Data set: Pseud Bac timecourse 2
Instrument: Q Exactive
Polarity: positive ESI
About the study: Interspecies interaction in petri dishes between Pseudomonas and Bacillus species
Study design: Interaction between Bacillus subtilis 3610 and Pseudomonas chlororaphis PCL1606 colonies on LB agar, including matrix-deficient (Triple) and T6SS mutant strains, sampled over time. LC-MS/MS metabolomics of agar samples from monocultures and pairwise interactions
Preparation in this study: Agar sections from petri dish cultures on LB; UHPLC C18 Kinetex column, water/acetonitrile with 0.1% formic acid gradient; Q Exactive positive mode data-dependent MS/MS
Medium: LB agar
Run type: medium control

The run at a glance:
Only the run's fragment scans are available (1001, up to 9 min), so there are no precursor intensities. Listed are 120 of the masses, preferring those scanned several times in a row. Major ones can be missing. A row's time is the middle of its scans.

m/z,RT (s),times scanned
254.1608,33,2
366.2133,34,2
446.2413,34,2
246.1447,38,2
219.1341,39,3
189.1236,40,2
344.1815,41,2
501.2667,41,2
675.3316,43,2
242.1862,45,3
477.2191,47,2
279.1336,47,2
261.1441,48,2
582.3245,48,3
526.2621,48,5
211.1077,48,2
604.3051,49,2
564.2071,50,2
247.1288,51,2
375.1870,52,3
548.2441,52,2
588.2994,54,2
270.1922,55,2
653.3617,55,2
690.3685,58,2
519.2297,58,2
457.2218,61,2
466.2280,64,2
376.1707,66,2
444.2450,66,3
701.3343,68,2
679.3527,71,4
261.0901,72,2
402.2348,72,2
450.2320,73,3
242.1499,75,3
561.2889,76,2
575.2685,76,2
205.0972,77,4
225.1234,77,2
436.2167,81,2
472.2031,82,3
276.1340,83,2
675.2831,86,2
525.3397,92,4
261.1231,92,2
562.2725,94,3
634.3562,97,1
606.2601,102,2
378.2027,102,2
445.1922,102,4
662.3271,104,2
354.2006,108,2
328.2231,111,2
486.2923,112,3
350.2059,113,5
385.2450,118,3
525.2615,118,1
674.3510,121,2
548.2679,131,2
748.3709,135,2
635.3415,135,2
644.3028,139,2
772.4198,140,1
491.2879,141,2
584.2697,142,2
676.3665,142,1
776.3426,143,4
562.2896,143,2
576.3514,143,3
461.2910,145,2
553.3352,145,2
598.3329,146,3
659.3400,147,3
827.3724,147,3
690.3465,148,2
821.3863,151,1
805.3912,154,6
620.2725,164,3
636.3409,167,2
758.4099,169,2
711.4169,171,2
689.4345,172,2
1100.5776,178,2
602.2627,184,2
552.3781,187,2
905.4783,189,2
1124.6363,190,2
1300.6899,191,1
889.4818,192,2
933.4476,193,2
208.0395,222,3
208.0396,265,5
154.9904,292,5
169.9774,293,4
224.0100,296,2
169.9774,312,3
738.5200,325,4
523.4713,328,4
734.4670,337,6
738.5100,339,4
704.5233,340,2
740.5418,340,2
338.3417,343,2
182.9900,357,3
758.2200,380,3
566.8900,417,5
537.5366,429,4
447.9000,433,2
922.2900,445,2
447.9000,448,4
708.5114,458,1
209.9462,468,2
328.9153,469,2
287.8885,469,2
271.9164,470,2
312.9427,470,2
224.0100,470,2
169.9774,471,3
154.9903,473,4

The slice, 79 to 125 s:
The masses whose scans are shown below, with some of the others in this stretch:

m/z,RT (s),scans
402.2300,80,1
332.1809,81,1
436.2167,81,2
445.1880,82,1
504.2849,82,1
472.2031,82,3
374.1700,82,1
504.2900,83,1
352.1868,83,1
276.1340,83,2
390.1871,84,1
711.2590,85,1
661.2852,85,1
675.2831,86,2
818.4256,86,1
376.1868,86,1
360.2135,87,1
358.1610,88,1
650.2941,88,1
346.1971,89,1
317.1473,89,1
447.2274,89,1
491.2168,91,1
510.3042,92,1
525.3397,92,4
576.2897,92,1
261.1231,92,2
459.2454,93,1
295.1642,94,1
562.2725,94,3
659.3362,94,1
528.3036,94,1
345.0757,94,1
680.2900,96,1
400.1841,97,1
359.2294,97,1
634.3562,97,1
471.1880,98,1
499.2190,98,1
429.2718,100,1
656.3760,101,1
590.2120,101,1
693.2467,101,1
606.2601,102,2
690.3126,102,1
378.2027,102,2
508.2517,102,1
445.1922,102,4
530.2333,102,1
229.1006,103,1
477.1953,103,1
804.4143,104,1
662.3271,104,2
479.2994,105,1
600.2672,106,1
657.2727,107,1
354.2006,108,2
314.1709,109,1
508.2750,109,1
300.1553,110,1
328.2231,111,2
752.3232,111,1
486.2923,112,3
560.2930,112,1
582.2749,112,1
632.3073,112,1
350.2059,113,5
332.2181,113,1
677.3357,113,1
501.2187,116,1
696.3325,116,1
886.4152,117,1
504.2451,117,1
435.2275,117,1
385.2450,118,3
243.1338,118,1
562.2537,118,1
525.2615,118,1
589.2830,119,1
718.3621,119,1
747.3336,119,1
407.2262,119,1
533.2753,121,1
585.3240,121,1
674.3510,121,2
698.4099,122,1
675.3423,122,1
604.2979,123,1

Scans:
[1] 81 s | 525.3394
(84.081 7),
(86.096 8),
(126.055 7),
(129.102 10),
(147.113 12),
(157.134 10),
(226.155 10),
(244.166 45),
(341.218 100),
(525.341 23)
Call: Likely formula C25H44N6O6 ([M+H]+, ion C25H45N6O6+). Likely class: Polypeptides.
Peak assignments: m/z 84.081 C5H10N+ | m/z 86.096 C5H12N+ | m/z 126.055 C6H8NO2+ | m/z 129.102 C6H13N2O+ | m/z 147.113 C6H15N2O2+ | m/z 157.134 C8H17N2O+ | m/z 226.155 C11H20N3O2+ | m/z 244.166 C11H22N3O3+ | m/z 341.218 C16H29N4O4+ loss of C9H16N2O2 | m/z 525.341 C25H45N6O6+ (precursor)
Chance of each structure for C25H44N6O6 [M+H]+: CCC(C)C(NC(=O)C(C)N)C(=O)N1CCCC1C(=O)N1CCCC1C(=O)NC(CCCCN)C(=O)O (in silico) (0.15) | CC(C)CC(NC(=O)C(C)N)C(=O)N1CCCC1C(=O)N1CCCC1C(=O)NC(CCCCN)C(=O)O (in silico) (0.09) | none of these (0.76)

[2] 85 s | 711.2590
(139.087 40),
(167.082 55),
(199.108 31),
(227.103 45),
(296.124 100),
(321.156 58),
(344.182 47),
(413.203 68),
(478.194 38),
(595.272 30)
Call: No confident formula. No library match.

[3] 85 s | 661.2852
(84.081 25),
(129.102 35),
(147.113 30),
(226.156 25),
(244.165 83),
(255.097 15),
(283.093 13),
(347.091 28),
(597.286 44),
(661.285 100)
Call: Likely formula C27H44N6O11S ([M+H]+, ion C27H45N6O11S+). Likely class: Polypeptides.
Peak assignments: m/z 84.081 C5H10N+ | m/z 129.102 C6H13N2O+ | m/z 147.113 C6H15N2O2+ | m/z 226.156 C11H20N3O2+ | m/z 244.165 C11H22N3O3+ | m/z 255.097 C11H15N2O5+ | m/z 597.286 C26H41N6O10+ loss of CH4OS | m/z 661.285 C27H45N6O11S+ (precursor)

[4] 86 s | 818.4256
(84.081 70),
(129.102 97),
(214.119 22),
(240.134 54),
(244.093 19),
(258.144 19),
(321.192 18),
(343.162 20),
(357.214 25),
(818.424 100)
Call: Likely formula C17H28N4O7 ([2M+NH4]+, ion C34H60N9O14+). This ion alone may not settle the call.
Peak assignments: m/z 84.081 C5H10N+ | m/z 129.102 C6H13N2O+ | m/z 214.119 C9H16N3O3+ | m/z 240.134 C11H18N3O3+ | m/z 258.144 C11H20N3O4+ | m/z 818.424 C34H60N9O14+ (precursor)

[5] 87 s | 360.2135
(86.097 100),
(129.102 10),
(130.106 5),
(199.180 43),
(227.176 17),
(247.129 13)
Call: Likely formula C16H29N3O6 ([M+H]+, ion C16H30N3O6+).
Peak assignments: m/z 86.097 C5H12N+ | m/z 129.102 C6H13N2O+ | m/z 199.180 C11H23N2O+ loss of C5H7NO5 | m/z 227.176 C12H23N2O2+ loss of C4H7NO4 | m/z 247.129 C10H19N2O5+ loss of C6H11NO
Chance of each structure for C16H29N3O6 [M+H]+: Ile-Ile-Asp, CCC(C)C(N)C(=O)NC(C(=O)NC(CC(=O)O)C(=O)O)C(C)CC (0.11) | Ile-Leu-Asp, CCC(C)C(N)C(=O)NC(CC(C)C)C(=O)NC(CC(=O)O)C(=O)O (0.09) | Leu-Ile-Asp, CCC(C)C(NC(=O)C(N)CC(C)C)C(=O)NC(CC(=O)O)C(=O)O (0.08) | Leu-Leu-Asp, CC(C)CC(N)C(=O)NC(CC(C)C)C(=O)NC(CC(=O)O)C(=O)O (0.06) | none of these (0.66)

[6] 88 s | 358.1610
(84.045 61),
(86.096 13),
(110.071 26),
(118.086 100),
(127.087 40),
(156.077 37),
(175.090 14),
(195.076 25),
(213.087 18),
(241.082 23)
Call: Best ion formula, uncertain: C15H24N3O7+.
Peak assignments: m/z 84.045 C4H6NO+ | m/z 86.096 C5H12N+ | m/z 110.071 C5H8N3+ | m/z 118.086 C5H12NO2+ | m/z 127.087 C6H11N2O+ | m/z 156.077 C6H10N3O2+ | m/z 195.076 C9H11N2O3+ loss of C6H13NO4 | m/z 213.087 C9H13N2O4+ loss of C6H11NO3 | m/z 241.082 C10H13N2O5+ loss of C5H11NO2

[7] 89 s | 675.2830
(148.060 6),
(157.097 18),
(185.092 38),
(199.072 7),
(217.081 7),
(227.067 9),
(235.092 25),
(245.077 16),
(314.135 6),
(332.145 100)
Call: Likely formula C27H42N6O14 ([M+H]+, ion C27H43N6O14+). Likely class: Polypeptides.
Peak assignments: m/z 148.060 C5H10NO4+ | m/z 157.097 C7H13N2O2+ | m/z 185.092 C8H13N2O3+ | m/z 217.081 C8H13N2O5+ | m/z 245.077 C9H13N2O6+ | m/z 314.135 C13H20N3O6+

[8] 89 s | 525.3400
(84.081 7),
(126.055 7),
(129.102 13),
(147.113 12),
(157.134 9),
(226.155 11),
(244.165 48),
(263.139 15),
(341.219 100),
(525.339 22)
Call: Likely formula C25H44N6O6 ([M+H]+, ion C25H45N6O6+). Likely class: Polypeptides.
Peak assignments: m/z 84.081 C5H10N+ | m/z 126.055 C6H8NO2+ | m/z 129.102 C6H13N2O+ | m/z 147.113 C6H15N2O2+ | m/z 157.134 C8H17N2O+ | m/z 226.155 C11H20N3O2+ | m/z 244.165 C11H22N3O3+ | m/z 263.139 C14H19N2O3+ | m/z 341.219 C16H29N4O4+ loss of C9H16N2O2 | m/z 525.339 C25H45N6O6+ (precursor)
Chance of each structure for C25H44N6O6 [M+H]+: CCC(C)C(NC(=O)C(C)N)C(=O)N1CCCC1C(=O)N1CCCC1C(=O)NC(CCCCN)C(=O)O (in silico) (0.15) | CC(C)CC(NC(=O)C(C)N)C(=O)N1CCCC1C(=O)N1CCCC1C(=O)NC(CCCCN)C(=O)O (in silico) (0.09) | none of these (0.76)

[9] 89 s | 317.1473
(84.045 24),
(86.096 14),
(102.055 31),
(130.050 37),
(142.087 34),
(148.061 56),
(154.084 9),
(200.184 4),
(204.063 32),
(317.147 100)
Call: [M+Na]+ of C15H22N2O4; a weak lead is Ile-Tyr, CCC(C)C(N)C(=O)NC(Cc1ccc(O)cc1)C(=O)O or something close to it. Likely class: Carboxylic acids and derivatives. This ion alone may not settle the call.
Peak assignments: m/z 84.045 C4H6NO+ | m/z 86.096 C5H12N+ | m/z 102.055 C4H8NO2+ | m/z 130.050 C5H8NO3+ loss of C10H14NNaO | m/z 142.087 C7H12NO2+ loss of C8H10NNaO2 | m/z 148.061 C5H10NO4+ loss of C10H12NNa | m/z 154.084 C6H13NNaO2+ loss of C9H9NO2 | m/z 204.063 C9H11NNaO3+ loss of C6H11NO | m/z 317.147 C15H22N2NaO4+ (precursor)

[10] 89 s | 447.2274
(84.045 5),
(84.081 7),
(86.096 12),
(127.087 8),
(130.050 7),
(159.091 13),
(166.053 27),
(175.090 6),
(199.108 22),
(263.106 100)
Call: Likely formula C19H34N4O6S ([M+H]+, ion C19H35N4O6S+). Likely class: Polypeptides.
Peak assignments: m/z 84.045 C4H6NO+ | m/z 84.081 C5H10N+ | m/z 86.096 C5H12N+ | m/z 127.087 C6H11N2O+ | m/z 130.050 C5H8NO3+ | m/z 159.091 C10H11N2+ | m/z 166.053 C5H12NO3S+ | m/z 175.090 C7H15N2OS+ | m/z 199.108 C9H15N2O3+ | m/z 263.106 C10H19N2O4S+ loss of C9H16N2O2

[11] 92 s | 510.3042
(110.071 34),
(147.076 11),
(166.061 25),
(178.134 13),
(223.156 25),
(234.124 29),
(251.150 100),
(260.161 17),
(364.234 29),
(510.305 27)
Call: Low-mass fragments fit 147.076 C5H11N2O3+. No confident formula. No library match.

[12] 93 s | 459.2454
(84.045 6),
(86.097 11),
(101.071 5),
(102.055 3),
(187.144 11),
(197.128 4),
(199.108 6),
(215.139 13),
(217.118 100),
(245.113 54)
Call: Low-mass fragments fit 101.071 C4H9N2O+, 86.097 C5H12N+, 84.045 C4H6NO+. Candidate ion formulas, none certain: C20H35N4O8+, score 0.28. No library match.

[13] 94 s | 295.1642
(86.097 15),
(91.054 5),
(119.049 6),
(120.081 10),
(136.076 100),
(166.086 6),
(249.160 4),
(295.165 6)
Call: Comes out with scan 9, and together they fit one molecule, C15H22N2O4, as [M+Na]+ there and [M+H]+ here. Likely Ile-Tyr, CCC(C)C(N)C(=O)NC(Cc1ccc(O)cc1)C(=O)O or a close isomer (C15H22N2O4, [M+H]+). Likely class: Carboxylic acids and derivatives.
Peak assignments: m/z 86.097 C5H12N+ | m/z 91.054 C7H7+ | m/z 119.049 C8H7O+ loss of C7H16N2O3 | m/z 120.081 C8H10N+ loss of C7H13NO4 | m/z 136.076 C8H10NO+ loss of C7H13NO3 | m/z 166.086 C9H12NO2+ loss of C6H11NO2 | m/z 295.165 C15H23N2O4+ (precursor)

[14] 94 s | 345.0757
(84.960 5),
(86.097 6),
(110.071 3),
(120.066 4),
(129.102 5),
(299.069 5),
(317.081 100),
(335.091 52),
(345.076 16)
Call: Best ion formula, uncertain: C21H13O5+.
Peak assignments: m/z 299.069 C20H11O3+ loss of CH2O2 | m/z 317.081 C20H13O4+ loss of CO | m/z 345.076 C21H13O5+ (precursor)

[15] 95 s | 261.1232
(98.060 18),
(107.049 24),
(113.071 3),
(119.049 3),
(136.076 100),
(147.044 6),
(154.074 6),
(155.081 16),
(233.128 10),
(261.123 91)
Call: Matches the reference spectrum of cyclo(tyrosyl-prolyl). Formula C14H16N2O3, ion [M+H]+, structure O=C1C(Cc2ccc(O)cc2)N=C(O)C2CCCN12. Compound class: Carboxylic acids and derivatives.
Peak assignments: m/z 98.060 C5H8NO+ loss of C9H9NO2 | m/z 107.049 C7H7O+ hydroxybenzyl | m/z 113.071 C5H9N2O+ loss of C9H8O2 | m/z 119.049 C8H7O+ loss of C6H10N2O2 | m/z 136.076 C8H10NO+ tyrosine immonium | m/z 147.044 C9H7O2+ loss of C5H10N2O | m/z 155.081 C7H11N2O2+ loss of C7H6O | m/z 233.128 C13H17N2O2+ loss of CO | m/z 261.123 C14H17N2O3+ (precursor)

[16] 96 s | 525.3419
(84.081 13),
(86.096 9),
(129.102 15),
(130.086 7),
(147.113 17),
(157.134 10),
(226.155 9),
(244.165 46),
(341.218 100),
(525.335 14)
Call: Likely formula C25H44N6O6 ([M+H]+, ion C25H45N6O6+). Likely class: Polypeptides.
Peak assignments: m/z 84.081 C5H10N+ | m/z 86.096 C5H12N+ | m/z 129.102 C6H13N2O+ | m/z 130.086 C6H12NO2+ | m/z 147.113 C6H15N2O2+ | m/z 157.134 C8H17N2O+ | m/z 226.155 C11H20N3O2+ | m/z 244.165 C11H22N3O3+ | m/z 341.218 C16H29N4O4+ loss of C9H16N2O2 | m/z 525.335 C25H45N6O6+ (precursor)
Chance of each structure for C25H44N6O6 [M+H]+: CCC(C)C(NC(=O)C(C)N)C(=O)N1CCCC1C(=O)N1CCCC1C(=O)NC(CCCCN)C(=O)O (in silico) (0.15) | CC(C)CC(NC(=O)C(C)N)C(=O)N1CCCC1C(=O)N1CCCC1C(=O)NC(CCCCN)C(=O)O (in silico) (0.09) | none of these (0.76)

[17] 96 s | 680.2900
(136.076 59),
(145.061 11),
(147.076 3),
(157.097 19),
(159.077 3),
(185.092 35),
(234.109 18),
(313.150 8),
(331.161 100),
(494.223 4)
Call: Best ion formula, uncertain: C29H42N7O12+.
Peak assignments: m/z 136.076 C8H10NO+ | m/z 145.061 C5H9N2O3+ | m/z 157.097 C7H13N2O2+ | m/z 185.092 C8H13N2O3+

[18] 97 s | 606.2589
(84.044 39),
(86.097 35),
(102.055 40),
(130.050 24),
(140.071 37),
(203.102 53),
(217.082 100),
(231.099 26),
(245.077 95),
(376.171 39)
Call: Likely formula C24H39N5O13 ([M+H]+, ion C24H40N5O13+).
Peak assignments: m/z 84.044 C4H6NO+ | m/z 86.097 C5H12N+ | m/z 102.055 C4H8NO2+ | m/z 130.050 C5H8NO3+ | m/z 140.071 C7H10NO2+ | m/z 203.102 C8H15N2O4+ | m/z 217.082 C8H13N2O5+ | m/z 231.099 C9H15N2O5+ | m/z 245.077 C9H13N2O6+ | m/z 376.171 C15H26N3O8+

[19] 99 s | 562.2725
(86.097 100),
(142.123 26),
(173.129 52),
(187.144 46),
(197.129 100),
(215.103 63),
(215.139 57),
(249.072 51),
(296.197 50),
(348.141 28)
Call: Likely formula C23H39N5O11 ([M+H]+, ion C23H40N5O11+). Likely class: Carboxylic acids and derivatives.
Peak assignments: m/z 86.097 C5H12N+ | m/z 142.123 C8H16NO+ | m/z 173.129 C8H17N2O2+ | m/z 187.144 C9H19N2O2+ | m/z 197.129 C10H17N2O2+ | m/z 215.103 C9H15N2O4+ | m/z 215.139 C10H19N2O3+ | m/z 249.072 C8H13N2O7+ | m/z 296.197 C15H26N3O3+

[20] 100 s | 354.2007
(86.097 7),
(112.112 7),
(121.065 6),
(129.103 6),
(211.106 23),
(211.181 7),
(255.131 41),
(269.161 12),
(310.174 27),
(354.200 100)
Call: Likely formula C15H29N3O5 ([M+Na]+, ion C15H29N3NaO5+).
Peak assignments: m/z 86.097 C5H12N+ | m/z 112.112 C7H14N+ | m/z 121.065 C8H9O+ | m/z 129.103 C6H13N2O+ | m/z 211.106 C8H16N2NaO3+ loss of C7H13NO2 | m/z 211.181 C12H23N2O+ loss of C3H6NNaO4 | m/z 255.131 C10H20N2NaO4+ loss of C5H9NO | m/z 310.174 C13H25N3NaO4+ loss of C2H4O | m/z 354.200 C15H29N3NaO5+ (precursor)

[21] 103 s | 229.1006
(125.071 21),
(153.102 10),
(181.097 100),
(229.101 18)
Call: [M+H]+ of C10H16N2O2S; a weak lead is cyclo(methionylpropyl), CSCCC1NC(=O)C2CCCN2C1=O or something close to it.
Peak assignments: m/z 125.071 C6H9N2O+ loss of C4H8OS | m/z 153.102 C8H13N2O+ loss of C2H4OS | m/z 181.097 C9H13N2O2+ loss of CH4S | m/z 229.101 C10H17N2O2S+ (precursor)

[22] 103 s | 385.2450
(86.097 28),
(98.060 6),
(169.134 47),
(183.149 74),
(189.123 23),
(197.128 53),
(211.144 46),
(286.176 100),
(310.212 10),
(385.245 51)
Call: Likely formula C18H32N4O5 ([M+H]+, ion C18H33N4O5+). Likely class: Polypeptides.
Peak assignments: m/z 86.097 C5H12N+ | m/z 98.060 C5H8NO+ | m/z 169.134 C9H17N2O+ | m/z 183.149 C10H19N2O+ | m/z 189.123 C8H17N2O3+ loss of C10H16N2O2 | m/z 197.128 C10H17N2O2+ loss of C8H16N2O3 | m/z 211.144 C11H19N2O2+ loss of C7H14N2O3 | m/z 286.176 C13H24N3O4+ loss of C5H9NO | m/z 310.212 C16H28N3O3+ loss of C2H5NO2 | m/z 385.245 C18H33N4O5+ (precursor)
Chance of each structure for C18H32N4O5 [M+H]+: CC(C)CC(NC(=O)C1CCCN1C(=O)C(N)C(C)C)C(=O)NCC(=O)O (in silico) (0.15) | CCC(C)C(NC(=O)C1CCCN1C(=O)C(N)C(C)C)C(=O)NCC(=O)O (in silico) (0.04) | none of these (0.81)

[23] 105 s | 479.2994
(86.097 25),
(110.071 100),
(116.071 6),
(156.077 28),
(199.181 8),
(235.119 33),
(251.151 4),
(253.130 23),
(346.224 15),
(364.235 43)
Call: Low-mass fragments fit 116.071 C5H10NO2+, 86.097 C5H12N+. No confident formula. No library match.

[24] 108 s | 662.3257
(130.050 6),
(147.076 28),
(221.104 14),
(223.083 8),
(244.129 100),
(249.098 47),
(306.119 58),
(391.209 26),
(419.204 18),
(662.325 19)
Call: Likely formula C29H43N9O9 ([M+H]+, ion C29H44N9O9+). Likely class: Polypeptides.
Peak assignments: m/z 130.050 C5H8NO3+ | m/z 147.076 C5H11N2O3+ | m/z 221.104 C10H13N4O2+ | m/z 223.083 C9H11N4O3+ | m/z 662.325 C29H44N9O9+ (precursor)
Chance of each structure for C29H43N9O9 [M+H]+: CC(C)CC(NC(=O)CNC(=O)C(Cc1cnc[nH]1)NC(=O)C1CCC(=O)N1)C(=O)N1CCCC1C(=O)NC(CCC(N)=O)C(=O)O (in silico) (0.12) | CCC(C)C(NC(=O)CNC(=O)C(Cc1cnc[nH]1)NC(=O)C1CCC(=O)N1)C(=O)N1CCCC1C(=O)NC(CCC(N)=O)C(=O)O (in silico) (0.09) | none of these (0.79)

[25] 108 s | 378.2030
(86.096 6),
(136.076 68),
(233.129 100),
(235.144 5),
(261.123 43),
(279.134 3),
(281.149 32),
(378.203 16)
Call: Likely formula C19H27N3O5 ([M+H]+, ion C19H28N3O5+).
Peak assignments: m/z 86.096 C5H12N+ | m/z 136.076 C8H10NO+ | m/z 233.129 C13H17N2O2+ loss of C6H11NO3 | m/z 235.144 C13H19N2O2+ loss of C6H9NO3 | m/z 261.123 C14H17N2O3+ loss of C5H11NO2 | m/z 281.149 C14H21N2O4+ loss of C5H7NO | m/z 378.203 C19H28N3O5+ (precursor)
Chance of each structure for C19H27N3O5 [M+H]+: Pro-Tyr-Val, CC(C)C(NC(=O)C(Cc1ccc(O)cc1)NC(=O)C1CCCN1)C(=O)O (0.48) | none of these (0.52)

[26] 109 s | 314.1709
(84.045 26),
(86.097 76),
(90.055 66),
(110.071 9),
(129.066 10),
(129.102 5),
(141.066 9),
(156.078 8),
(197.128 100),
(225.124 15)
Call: Ion formula C14H24N3O5+; adduct and structure open.
Peak assignments: m/z 84.045 C4H6NO+ | m/z 86.097 C5H12N+ | m/z 90.055 C3H8NO2+ | m/z 110.071 C5H8N3+ | m/z 129.066 C5H9N2O2+ loss of C9H15NO3 | m/z 129.102 C6H13N2O+ loss of C8H11NO4 | m/z 141.066 C6H9N2O2+ loss of C8H15NO3 | m/z 156.078 C6H10N3O2+ loss of C8H14O3 | m/z 197.128 C10H17N2O2+ loss of C4H7NO3 | m/z 225.124 C11H17N2O3+ loss of C3H7NO2

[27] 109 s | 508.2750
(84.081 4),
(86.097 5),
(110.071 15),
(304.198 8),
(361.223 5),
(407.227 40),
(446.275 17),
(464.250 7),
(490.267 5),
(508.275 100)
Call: Likely formula C22H39N5O7 ([M+Na]+, ion C22H39N5NaO7+). Likely class: Polypeptides.
Peak assignments: m/z 84.081 C5H10N+ | m/z 86.097 C5H12N+ | m/z 110.071 C5H8N3+ | m/z 446.275 C21H37N5NaO4+ loss of CH2O3 | m/z 508.275 C22H39N5NaO7+ (precursor)

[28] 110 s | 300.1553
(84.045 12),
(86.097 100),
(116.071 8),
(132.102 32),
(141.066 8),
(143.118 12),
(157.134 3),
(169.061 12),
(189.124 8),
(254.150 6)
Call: Likely formula C13H21N3O5 ([M+H]+, ion C13H22N3O5+). Likely class: Carboxylic acids and derivatives.
Peak assignments: m/z 84.045 C4H6NO+ | m/z 86.097 C5H12N+ | m/z 116.071 C5H10NO2+ loss of C8H12N2O3 | m/z 132.102 C6H14NO2+ loss of C7H8N2O3 | m/z 141.066 C6H9N2O2+ loss of C7H13NO3 | m/z 143.118 C7H15N2O+ loss of C6H7NO4 | m/z 169.061 C7H9N2O3+ loss of C6H13NO2 | m/z 189.124 C8H17N2O3+ loss of C5H5NO2 | m/z 254.150 C12H20N3O3+ loss of CH2O2
Chance of each structure for C13H21N3O5 [M+H]+: CC(C)CC(NC(=O)CNC(=O)C1CCC(=O)N1)C(=O)O (in silico) (0.15) | none of these (0.85)

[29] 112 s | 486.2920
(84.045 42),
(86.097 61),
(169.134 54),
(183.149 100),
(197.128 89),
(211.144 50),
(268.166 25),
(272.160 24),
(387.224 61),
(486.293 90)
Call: Appears at about the same time as scan 27, and together they fit one molecule, C22H39N5O7, as [M+Na]+ there and [M+H]+ here. That would make the ion C22H40N5O7+.
Peak assignments: m/z 84.045 C4H6NO+ | m/z 86.097 C5H12N+ | m/z 169.134 C9H17N2O+ | m/z 183.149 C10H19N2O+ | m/z 197.128 C10H17N2O2+ | m/z 211.144 C11H19N2O2+ | m/z 268.166 C13H22N3O3+ | m/z 272.160 C12H22N3O4+ | m/z 387.224 C17H31N4O6+ loss of C5H9NO | m/z 486.293 C22H40N5O7+ (precursor)

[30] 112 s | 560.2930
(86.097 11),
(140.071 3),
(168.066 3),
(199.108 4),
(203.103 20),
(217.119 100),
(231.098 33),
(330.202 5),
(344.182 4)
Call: Likely formula C24H41N5O10 ([M+H]+, ion C24H42N5O10+). Likely class: Polypeptides.
Peak assignments: m/z 86.097 C5H12N+ | m/z 199.108 C9H15N2O3+ | m/z 203.103 C8H15N2O4+ | m/z 217.119 C9H17N2O4+ | m/z 231.098 C9H15N2O5+ | m/z 330.202 C15H28N3O5+
Chance of each structure for C24H41N5O10 [M+H]+: CCC(C)C(NC(=O)C(CCC(=O)O)NC(=O)C(N)C(C)O)C(=O)N1CCCC1C(=O)NC(C(=O)O)C(C)O (in silico) (0.12) | CC(C)CC(NC(=O)C(CCC(=O)O)NC(=O)C(N)C(C)O)C(=O)N1CCCC1C(=O)NC(C(=O)O)C(C)O (in silico) (0.07) | none of these (0.81)

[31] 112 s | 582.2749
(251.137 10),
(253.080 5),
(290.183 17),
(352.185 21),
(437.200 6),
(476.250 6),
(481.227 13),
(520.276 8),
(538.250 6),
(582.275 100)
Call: Elutes with scan 30, and together they fit one molecule, C24H41N5O10, as [M+H]+ there and [M+Na]+ here. That would make the ion C24H41N5NaO10+.
Peak assignments: m/z 251.137 C11H20N2NaO3+ | m/z 253.080 C9H14N2NaO5+ | m/z 437.200 C18H30N4NaO7+ loss of C6H11NO3 | m/z 520.276 C23H39N5NaO7+ loss of CH2O3 | m/z 582.275 C24H41N5NaO10+ (precursor)

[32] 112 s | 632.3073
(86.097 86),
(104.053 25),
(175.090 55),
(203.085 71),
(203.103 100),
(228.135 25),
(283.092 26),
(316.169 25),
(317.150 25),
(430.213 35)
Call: Likely formula C26H45N7O9S ([M+H]+, ion C26H46N7O9S+). Likely class: Polypeptides.
Peak assignments: m/z 86.097 C5H12N+ | m/z 104.053 C4H10NS+ | m/z 175.090 C7H15N2OS+ | m/z 228.135 C10H18N3O3+ | m/z 283.092 C12H15N2O6+

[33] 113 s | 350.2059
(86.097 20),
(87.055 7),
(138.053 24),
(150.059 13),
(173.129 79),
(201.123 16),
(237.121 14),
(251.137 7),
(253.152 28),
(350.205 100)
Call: Ion formula C18H28N3O4+; adduct and structure open. May be an in-source fragment.
Peak assignments: m/z 86.097 C5H12N+ | m/z 87.055 C3H7N2O+ | m/z 173.129 C8H17N2O2+ loss of C10H11NO2 | m/z 201.123 C9H17N2O3+ loss of C9H11NO | m/z 350.205 C18H28N3O4+ (precursor)

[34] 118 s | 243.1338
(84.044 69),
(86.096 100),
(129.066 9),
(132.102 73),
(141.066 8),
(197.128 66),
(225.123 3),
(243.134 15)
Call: Ion formula C11H19N2O4+; adduct and structure open. Likely class: Carboxylic acids and derivatives.
Peak assignments: m/z 84.044 C4H6NO+ loss of C7H13NO3 | m/z 86.096 C5H12N+ loss of C6H7NO4 | m/z 129.066 C5H9N2O2+ loss of C6H10O2 | m/z 132.102 C6H14NO2+ loss of C5H5NO2 | m/z 141.066 C6H9N2O2+ loss of C5H10O2 | m/z 197.128 C10H17N2O2+ loss of CH2O2 | m/z 243.134 C11H19N2O4+ (precursor)

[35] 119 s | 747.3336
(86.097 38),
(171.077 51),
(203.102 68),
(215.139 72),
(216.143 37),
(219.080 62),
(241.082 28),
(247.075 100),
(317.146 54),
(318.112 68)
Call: Best ion formula, uncertain: C30H51N8O12S+.
Peak assignments: m/z 86.097 C5H12N+ | m/z 171.077 C7H11N2O3+ | m/z 203.102 C8H15N2O4+ | m/z 215.139 C10H19N2O3+ | m/z 216.143 C11H22NOS+

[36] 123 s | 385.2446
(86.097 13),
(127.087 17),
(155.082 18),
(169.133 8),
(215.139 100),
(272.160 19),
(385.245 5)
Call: Likely formula C18H32N4O5 ([M+H]+, ion C18H33N4O5+). Likely class: Polypeptides.
Peak assignments: m/z 86.097 C5H12N+ | m/z 127.087 C6H11N2O+ | m/z 155.082 C7H11N2O2+ | m/z 169.133 C9H17N2O+ | m/z 215.139 C10H19N2O3+ loss of C8H14N2O2 | m/z 272.160 C12H22N3O4+ loss of C6H11NO | m/z 385.245 C18H33N4O5+ (precursor)
Chance of each structure for C18H32N4O5 [M+H]+: CCC(C)C(N)C(=O)NCC(=O)N1CCCC1C(=O)NC(C(=O)O)C(C)C (in silico) (0.11) | CC(C)CC(N)C(=O)NCC(=O)N1CCCC1C(=O)NC(C(=O)O)C(C)C (in silico) (0.11) | none of these (0.78)

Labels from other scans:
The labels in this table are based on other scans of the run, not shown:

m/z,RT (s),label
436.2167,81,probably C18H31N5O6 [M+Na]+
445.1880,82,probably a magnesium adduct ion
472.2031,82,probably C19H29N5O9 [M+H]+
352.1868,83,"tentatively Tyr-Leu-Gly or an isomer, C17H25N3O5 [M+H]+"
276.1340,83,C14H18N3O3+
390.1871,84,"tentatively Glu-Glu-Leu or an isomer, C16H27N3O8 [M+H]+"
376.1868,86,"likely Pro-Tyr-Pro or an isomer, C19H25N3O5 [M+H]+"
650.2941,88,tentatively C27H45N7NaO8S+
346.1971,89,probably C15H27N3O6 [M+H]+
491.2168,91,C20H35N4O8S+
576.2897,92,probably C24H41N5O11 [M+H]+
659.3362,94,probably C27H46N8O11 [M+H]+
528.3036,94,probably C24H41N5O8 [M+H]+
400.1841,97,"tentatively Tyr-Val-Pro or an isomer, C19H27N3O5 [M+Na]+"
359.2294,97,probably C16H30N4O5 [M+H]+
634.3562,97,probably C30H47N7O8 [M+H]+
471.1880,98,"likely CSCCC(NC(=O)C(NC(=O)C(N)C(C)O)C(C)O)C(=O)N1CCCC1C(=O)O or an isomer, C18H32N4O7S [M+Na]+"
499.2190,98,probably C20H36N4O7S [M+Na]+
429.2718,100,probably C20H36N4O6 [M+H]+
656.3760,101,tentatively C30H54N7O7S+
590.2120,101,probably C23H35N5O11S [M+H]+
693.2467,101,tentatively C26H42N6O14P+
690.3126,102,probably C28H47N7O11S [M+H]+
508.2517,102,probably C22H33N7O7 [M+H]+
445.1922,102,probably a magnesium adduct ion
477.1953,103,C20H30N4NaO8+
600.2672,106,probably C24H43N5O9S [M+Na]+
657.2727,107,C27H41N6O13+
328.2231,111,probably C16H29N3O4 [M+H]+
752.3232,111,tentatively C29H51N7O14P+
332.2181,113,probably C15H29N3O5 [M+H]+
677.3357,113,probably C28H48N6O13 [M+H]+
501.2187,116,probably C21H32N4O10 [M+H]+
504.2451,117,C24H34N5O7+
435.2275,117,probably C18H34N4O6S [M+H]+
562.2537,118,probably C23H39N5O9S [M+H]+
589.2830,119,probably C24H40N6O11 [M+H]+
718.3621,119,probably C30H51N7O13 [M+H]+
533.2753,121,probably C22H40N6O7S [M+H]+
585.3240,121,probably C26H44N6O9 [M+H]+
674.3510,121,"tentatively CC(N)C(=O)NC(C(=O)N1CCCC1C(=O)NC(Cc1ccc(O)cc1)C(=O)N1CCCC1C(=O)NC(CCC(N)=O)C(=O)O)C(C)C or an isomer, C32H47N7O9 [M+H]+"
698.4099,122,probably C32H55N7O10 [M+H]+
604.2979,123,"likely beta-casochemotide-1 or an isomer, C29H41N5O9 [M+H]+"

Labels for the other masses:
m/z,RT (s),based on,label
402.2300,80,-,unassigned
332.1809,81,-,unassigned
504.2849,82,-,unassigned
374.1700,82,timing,probably [M+Na]+ of the molecule that gives 352.1868 (tentatively Tyr-Leu-Gly or an isomer)
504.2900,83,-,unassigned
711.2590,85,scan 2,unassigned
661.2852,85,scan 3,probably C27H44N6O11S [M+H]+
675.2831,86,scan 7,probably C27H42N6O14 [M+H]+
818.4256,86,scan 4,probably C17H28N4O7 [2M+NH4]+
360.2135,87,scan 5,probably C16H29N3O6 [M+H]+
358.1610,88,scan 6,tentatively C15H24N3O7+
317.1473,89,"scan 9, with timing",probably [M+Na]+ of the molecule that gives 295.1642 (likely Ile-Tyr or an isomer)
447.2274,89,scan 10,probably C19H34N4O6S [M+H]+
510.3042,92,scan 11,unassigned
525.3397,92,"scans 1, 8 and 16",probably C25H44N6O6 [M+H]+
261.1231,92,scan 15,"putatively cyclo(tyrosyl-prolyl), C14H16N2O3 [M+H]+"
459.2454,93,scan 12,unassigned
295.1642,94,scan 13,"likely Ile-Tyr or an isomer, C15H22N2O4 [M+H]+"
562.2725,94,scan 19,probably C23H39N5O11 [M+H]+
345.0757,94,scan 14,tentatively C21H13O5+
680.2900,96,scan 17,tentatively C29H42N7O12+
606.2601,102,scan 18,probably C24H39N5O13 [M+H]+
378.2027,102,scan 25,probably C19H27N3O5 [M+H]+
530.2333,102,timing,probably [M+Na]+ of the molecule that gives 508.2517 (C22H33N7O7)
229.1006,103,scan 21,"tentatively cyclo(methionylpropyl) or an isomer, C10H16N2O2S [M+H]+"
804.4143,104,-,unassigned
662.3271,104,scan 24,probably C29H43N9O9 [M+H]+
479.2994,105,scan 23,unassigned
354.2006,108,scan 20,probably C15H29N3O5 [M+Na]+
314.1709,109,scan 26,C14H24N3O5+
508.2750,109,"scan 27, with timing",probably [M+Na]+ of the molecule that gives 486.2923 (C22H39N5O7)
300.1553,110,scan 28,probably C13H21N3O5 [M+H]+
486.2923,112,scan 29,probably C22H39N5O7 [M+H]+
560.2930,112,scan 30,probably C24H41N5O10 [M+H]+
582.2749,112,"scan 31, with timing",probably [M+Na]+ of the molecule that gives 560.2930 (C24H41N5O10)
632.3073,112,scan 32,probably C26H45N7O9S [M+H]+
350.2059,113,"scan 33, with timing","probably C18H28N3O4+, though it may just be [M+Na]+ of the molecule that gives 328.2231 (C16H29N3O4)"
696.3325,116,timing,probably [M+Na]+ of the molecule that gives 674.3510 (C32H47N7O9)
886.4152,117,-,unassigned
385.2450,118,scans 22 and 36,probably C18H32N4O5 [M+H]+
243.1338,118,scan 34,C11H19N2O4+
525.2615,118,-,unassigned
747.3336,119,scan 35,tentatively C30H51N8O12S+
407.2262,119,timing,probably [M+Na]+ of the molecule that gives 385.2450 (C18H32N4O5)
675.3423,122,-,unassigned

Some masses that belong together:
- At 83 s, 2 masses probably come from one molecule, tentatively Tyr-Leu-Gly or an isomer (C17H25N3O5): 352.1868 [M+H]+ and 374.1700 [M+Na]+.
- At 94 s, 2 masses probably come from one molecule, likely Ile-Tyr or an isomer (C15H22N2O4): 295.1642 [M+H]+ and 317.1473 [M+Na]+.
- At 102 s, 2 masses probably come from one molecule, C22H33N7O7: 508.2517 [M+H]+ and 530.2333 [M+Na]+.
- At 112 s, 2 masses probably come from one molecule, C22H39N5O7: 486.2923 [M+H]+ and 508.2750 [M+Na]+.
- At 112 s, 2 masses probably come from one molecule, C24H41N5O10: 560.2930 [M+H]+ and 582.2749 [M+Na]+.
- At 118 s, 2 masses probably come from one molecule, C18H32N4O5: 385.2450 [M+H]+ and 407.2262 [M+Na]+.
- At 121 s, 2 masses probably come from one molecule, tentatively CC(N)C(=O)NC(C(=O)N1CCCC1C(=O)NC(Cc1ccc(O)cc1)C(=O)N1CCCC1C(=O)NC(CCC(N)=O)C(=O)O)C(C)C or an isomer (C32H47N7O9): 674.3510 [M+H]+ and 696.3325 [M+Na]+.